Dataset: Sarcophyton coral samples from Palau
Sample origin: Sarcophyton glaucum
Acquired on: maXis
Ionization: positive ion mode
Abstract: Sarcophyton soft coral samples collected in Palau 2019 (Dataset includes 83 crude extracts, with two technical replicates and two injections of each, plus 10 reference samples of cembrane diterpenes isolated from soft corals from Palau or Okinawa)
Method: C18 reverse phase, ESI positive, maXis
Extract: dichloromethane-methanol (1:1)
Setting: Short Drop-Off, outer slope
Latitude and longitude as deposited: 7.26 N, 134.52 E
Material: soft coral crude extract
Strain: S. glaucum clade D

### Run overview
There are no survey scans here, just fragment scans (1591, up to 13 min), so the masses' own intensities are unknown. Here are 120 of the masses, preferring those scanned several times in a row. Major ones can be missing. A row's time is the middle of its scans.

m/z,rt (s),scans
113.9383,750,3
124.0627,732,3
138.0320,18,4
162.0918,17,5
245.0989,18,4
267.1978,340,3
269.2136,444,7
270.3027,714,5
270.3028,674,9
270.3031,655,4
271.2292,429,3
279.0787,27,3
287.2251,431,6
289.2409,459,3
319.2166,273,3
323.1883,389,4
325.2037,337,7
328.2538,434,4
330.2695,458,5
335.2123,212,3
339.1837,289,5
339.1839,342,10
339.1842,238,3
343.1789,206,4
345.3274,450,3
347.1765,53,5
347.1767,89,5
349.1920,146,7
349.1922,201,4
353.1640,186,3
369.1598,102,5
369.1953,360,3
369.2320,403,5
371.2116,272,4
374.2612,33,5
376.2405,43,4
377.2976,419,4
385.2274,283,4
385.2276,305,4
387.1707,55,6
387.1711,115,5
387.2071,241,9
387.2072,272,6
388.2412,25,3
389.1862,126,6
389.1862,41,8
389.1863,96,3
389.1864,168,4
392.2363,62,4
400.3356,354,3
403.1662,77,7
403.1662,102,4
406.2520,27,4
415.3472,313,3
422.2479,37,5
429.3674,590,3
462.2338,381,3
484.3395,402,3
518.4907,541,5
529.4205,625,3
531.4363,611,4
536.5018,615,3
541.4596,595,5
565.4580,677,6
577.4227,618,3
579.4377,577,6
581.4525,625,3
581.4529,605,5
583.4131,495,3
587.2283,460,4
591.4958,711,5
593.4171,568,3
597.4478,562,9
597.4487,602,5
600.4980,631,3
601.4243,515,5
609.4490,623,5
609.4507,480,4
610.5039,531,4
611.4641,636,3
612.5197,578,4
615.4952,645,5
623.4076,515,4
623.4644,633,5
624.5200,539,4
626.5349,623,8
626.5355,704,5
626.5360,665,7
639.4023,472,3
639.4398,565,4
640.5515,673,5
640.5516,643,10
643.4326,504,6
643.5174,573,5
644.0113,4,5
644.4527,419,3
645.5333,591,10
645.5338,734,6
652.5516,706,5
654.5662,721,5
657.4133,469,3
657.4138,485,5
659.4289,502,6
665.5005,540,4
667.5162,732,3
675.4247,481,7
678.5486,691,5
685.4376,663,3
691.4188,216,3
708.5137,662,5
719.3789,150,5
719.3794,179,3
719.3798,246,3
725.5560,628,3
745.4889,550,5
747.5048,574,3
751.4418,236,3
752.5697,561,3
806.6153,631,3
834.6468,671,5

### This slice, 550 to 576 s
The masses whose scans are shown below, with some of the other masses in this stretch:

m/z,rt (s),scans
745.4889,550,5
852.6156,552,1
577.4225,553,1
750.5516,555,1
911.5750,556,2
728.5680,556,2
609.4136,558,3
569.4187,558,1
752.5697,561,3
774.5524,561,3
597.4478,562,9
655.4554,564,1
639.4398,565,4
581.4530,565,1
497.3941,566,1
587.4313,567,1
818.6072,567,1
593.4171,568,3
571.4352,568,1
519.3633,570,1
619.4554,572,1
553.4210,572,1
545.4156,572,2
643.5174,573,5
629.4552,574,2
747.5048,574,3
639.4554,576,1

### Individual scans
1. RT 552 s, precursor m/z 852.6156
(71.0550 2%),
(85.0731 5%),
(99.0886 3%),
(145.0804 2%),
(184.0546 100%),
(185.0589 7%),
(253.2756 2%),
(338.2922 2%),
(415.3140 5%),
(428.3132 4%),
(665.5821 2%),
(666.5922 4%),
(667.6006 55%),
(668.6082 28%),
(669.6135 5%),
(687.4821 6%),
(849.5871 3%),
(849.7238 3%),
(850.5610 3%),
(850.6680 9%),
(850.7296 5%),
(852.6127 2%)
Tentative composition C48H87NO9P+. Some main peaks are unassigned, so the spectrum may be mixed.

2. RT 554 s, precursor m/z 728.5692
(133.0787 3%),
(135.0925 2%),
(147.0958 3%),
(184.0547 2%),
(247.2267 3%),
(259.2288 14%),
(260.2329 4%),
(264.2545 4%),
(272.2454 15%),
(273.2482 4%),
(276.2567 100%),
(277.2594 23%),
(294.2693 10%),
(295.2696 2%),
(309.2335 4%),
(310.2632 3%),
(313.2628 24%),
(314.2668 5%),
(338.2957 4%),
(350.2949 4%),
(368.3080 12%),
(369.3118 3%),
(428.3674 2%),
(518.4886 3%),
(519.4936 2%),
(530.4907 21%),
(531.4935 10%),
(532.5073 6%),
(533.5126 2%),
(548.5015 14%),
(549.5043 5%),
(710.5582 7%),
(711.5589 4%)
Tentative composition C41H78NO9+. This scan alone may not settle the call. Some main peaks are unassigned, so the spectrum may be mixed.

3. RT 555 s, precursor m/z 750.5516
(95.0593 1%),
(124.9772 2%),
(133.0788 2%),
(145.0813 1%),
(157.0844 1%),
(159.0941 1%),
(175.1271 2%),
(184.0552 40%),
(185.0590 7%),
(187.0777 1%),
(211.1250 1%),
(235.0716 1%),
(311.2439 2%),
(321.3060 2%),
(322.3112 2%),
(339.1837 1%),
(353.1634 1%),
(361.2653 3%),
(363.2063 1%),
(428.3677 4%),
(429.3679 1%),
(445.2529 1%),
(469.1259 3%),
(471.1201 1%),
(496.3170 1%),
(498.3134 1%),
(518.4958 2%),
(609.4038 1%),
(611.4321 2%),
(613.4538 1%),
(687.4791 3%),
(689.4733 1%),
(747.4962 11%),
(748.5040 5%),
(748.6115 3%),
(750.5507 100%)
Tentative composition C41H77NNaO9+. Another ion of the same compound would help confirm this.

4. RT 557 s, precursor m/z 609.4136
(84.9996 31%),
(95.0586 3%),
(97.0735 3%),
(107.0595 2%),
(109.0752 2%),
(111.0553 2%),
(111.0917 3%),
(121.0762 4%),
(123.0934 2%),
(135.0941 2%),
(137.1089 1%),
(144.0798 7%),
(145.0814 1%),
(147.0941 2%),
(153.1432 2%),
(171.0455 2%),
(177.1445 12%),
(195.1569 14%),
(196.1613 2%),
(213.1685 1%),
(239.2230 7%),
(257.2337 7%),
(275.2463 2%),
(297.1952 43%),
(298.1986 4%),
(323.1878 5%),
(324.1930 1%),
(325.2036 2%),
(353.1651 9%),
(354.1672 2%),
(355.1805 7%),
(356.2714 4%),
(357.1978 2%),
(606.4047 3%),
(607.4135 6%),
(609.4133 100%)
Small ions: 111.0917 C6H11N2+.

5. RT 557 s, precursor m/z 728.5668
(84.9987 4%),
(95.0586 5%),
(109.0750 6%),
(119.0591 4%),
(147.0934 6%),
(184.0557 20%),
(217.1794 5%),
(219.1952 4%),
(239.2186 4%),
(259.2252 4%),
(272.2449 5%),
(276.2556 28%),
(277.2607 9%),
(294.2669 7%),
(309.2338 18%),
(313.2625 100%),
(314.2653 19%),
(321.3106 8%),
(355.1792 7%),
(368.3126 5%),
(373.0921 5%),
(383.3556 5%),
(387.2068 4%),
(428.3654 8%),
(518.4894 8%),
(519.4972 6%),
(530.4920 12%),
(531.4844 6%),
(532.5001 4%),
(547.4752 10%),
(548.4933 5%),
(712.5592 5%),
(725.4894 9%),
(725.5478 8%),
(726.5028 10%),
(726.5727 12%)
Tentative composition C41H78NO9+. This scan alone may not settle the call.

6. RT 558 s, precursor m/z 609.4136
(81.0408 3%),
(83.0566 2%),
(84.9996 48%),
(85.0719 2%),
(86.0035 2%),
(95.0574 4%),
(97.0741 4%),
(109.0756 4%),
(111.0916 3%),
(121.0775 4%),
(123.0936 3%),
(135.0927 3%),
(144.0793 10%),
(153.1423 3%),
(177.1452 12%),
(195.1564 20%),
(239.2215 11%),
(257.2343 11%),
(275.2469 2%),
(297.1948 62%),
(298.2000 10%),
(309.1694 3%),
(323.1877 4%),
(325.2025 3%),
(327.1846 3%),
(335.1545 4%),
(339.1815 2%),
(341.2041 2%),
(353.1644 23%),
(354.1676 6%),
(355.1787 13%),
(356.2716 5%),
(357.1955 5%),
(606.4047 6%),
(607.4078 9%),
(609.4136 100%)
Small ions: 111.0916 C6H11N2+, 109.0756 C6H9N2+.

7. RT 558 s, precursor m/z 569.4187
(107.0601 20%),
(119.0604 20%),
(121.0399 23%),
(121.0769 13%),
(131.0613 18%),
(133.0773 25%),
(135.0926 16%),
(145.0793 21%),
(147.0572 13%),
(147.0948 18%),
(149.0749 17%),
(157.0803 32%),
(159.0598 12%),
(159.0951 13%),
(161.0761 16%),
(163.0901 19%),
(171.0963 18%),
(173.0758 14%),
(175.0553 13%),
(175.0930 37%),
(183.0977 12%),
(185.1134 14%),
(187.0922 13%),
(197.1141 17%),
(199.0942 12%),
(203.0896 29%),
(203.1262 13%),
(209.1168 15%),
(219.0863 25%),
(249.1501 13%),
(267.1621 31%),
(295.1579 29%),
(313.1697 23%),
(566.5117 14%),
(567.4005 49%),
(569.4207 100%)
Small ions: 119.0604 C7H7N2+, 107.0601 C6H7N2+.

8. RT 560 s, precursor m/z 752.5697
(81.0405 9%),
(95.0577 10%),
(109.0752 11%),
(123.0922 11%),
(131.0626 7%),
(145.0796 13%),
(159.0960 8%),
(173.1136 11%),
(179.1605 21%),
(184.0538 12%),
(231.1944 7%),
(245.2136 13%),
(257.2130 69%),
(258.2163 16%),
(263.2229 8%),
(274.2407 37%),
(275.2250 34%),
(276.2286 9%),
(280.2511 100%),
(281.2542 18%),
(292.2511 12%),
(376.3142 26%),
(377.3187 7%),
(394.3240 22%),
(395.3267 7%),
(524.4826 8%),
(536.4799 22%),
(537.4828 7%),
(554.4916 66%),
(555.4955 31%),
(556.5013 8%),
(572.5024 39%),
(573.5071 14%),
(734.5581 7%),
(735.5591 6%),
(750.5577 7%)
Tentative composition C43H78NO9+. Another ion of the same compound would help confirm this.

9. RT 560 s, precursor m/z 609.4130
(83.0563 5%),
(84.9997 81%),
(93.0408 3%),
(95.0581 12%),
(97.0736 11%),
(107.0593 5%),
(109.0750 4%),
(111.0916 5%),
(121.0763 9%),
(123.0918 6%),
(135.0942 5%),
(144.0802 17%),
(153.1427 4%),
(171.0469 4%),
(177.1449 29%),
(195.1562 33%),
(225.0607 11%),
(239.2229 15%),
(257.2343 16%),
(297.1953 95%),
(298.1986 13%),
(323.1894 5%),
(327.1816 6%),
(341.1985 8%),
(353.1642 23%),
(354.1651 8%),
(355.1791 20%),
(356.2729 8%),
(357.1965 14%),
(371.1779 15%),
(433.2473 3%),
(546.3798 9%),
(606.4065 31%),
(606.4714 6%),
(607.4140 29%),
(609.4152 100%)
Small ions: 123.0918 C7H11N2+.

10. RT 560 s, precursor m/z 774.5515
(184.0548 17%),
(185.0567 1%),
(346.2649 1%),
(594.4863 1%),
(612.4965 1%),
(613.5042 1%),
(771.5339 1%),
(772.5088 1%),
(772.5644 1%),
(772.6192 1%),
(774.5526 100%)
Tentative composition C43H77NNaO9+. This scan alone may not settle the call.

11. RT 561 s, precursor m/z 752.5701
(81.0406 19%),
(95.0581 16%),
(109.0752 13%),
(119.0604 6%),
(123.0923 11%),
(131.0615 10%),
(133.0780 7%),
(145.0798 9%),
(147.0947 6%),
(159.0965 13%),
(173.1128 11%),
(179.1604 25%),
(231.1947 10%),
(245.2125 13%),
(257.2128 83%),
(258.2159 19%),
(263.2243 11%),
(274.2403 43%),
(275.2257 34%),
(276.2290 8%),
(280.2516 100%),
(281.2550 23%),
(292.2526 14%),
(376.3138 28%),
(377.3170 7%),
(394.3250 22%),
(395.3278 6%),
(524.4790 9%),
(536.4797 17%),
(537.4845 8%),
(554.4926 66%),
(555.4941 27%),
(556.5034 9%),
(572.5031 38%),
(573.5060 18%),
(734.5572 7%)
Tentative composition C43H78NO9+. Another ion of the same compound would help confirm this.

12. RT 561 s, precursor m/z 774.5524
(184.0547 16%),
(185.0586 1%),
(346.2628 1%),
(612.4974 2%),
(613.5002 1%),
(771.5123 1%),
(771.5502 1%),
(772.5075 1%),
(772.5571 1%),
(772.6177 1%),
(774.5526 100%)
Tentative composition C43H77NNaO9+. This scan alone may not settle the call.

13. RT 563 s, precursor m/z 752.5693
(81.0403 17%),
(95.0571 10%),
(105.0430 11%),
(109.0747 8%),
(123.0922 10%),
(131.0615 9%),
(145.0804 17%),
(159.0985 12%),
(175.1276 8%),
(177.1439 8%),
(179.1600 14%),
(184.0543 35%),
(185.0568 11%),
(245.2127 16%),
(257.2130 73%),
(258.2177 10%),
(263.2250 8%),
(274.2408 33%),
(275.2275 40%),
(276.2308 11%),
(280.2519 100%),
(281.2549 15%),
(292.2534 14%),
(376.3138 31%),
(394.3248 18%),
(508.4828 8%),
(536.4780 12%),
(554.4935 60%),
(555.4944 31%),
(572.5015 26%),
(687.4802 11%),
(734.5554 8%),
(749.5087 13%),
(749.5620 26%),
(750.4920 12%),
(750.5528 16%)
Tentative composition C43H78NO9+. Another ion of the same compound would help confirm this. Some main peaks are unassigned, so the spectrum may be mixed.

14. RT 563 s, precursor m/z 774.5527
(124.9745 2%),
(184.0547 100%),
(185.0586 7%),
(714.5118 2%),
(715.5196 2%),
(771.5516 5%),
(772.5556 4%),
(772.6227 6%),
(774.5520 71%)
Tentative composition C43H77NNaO9+. This scan alone may not settle the call.

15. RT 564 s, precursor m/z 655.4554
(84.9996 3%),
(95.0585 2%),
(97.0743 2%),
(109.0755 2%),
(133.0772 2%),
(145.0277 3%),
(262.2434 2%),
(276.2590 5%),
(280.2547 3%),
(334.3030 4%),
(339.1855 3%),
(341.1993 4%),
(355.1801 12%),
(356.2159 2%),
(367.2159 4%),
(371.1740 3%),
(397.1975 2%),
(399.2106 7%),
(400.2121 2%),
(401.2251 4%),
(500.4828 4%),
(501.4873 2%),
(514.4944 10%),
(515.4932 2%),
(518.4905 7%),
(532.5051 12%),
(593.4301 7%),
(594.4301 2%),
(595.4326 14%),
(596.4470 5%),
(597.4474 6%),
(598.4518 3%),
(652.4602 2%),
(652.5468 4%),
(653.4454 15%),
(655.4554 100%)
Losses from the precursor: C2H4O2 to 595.4326. Small ions: 109.0755 C6H9N2+.

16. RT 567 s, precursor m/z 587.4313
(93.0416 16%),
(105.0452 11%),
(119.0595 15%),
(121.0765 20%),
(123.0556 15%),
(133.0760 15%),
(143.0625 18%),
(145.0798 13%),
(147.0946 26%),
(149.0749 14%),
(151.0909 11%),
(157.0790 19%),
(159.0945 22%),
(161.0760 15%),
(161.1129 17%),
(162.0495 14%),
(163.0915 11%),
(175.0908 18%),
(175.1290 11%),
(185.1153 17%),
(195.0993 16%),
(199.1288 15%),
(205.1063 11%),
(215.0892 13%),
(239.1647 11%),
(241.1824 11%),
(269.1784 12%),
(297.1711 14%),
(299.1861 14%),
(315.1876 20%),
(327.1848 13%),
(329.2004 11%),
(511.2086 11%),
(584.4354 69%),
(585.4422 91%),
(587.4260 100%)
Small ions: 123.0556 C6H7N2O+, 105.0452 C6H5N2+.

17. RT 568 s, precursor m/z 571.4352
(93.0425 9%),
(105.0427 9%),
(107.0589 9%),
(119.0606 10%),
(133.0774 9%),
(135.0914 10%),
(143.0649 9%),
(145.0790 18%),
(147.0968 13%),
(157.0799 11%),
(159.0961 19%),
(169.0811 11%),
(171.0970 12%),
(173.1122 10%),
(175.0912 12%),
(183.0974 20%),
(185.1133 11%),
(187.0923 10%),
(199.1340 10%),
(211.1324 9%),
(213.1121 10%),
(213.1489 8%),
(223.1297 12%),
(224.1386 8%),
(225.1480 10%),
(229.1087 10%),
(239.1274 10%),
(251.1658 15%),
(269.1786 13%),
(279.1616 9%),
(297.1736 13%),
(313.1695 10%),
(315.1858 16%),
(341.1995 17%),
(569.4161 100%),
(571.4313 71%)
Small ions: 135.0914 C8H11N2+, 119.0606 C7H7N2+.

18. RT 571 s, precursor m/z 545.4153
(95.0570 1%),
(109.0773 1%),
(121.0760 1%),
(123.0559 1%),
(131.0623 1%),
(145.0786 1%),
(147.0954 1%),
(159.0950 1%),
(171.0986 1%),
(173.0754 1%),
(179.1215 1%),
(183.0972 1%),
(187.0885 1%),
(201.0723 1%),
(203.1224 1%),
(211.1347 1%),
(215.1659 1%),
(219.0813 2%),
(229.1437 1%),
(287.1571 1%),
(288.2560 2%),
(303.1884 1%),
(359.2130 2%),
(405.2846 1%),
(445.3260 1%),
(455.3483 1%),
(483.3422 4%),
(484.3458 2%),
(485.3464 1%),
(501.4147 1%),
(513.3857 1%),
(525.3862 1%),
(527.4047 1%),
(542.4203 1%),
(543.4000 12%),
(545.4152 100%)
Tentative formulas, best first: C29H57N2O7+, score 0.36. Losses from the precursor: H2O to 527.4047.

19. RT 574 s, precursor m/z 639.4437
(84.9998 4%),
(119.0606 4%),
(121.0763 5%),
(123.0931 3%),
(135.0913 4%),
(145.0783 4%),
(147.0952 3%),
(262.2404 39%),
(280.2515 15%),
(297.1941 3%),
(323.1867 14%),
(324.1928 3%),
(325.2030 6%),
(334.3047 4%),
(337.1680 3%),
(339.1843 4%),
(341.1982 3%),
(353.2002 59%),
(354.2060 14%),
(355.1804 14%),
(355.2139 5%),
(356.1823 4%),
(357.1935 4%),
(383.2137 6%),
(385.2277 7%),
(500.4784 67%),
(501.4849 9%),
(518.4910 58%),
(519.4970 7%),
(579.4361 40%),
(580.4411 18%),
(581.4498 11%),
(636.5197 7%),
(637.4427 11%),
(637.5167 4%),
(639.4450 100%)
Small ions: 135.0913 C8H11N2+, 119.0606 C7H7N2+.

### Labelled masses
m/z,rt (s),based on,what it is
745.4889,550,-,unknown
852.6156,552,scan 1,tentatively C48H87NO9P+ (the spectrum may be mixed)
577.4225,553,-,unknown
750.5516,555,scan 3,tentatively C41H77NNaO9+
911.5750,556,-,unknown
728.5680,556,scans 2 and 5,tentatively C41H78NO9+ (the spectrum may be mixed)
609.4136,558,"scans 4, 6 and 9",unknown
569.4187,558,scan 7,unknown
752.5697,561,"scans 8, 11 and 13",tentatively C43H78NO9+
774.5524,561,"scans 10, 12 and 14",tentatively C43H77NNaO9+
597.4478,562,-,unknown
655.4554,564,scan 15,unknown
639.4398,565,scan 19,unknown
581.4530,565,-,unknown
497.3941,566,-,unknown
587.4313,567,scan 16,unknown
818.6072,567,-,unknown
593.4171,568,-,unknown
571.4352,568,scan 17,unknown
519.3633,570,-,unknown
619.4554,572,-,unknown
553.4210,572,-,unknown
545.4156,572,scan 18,unknown
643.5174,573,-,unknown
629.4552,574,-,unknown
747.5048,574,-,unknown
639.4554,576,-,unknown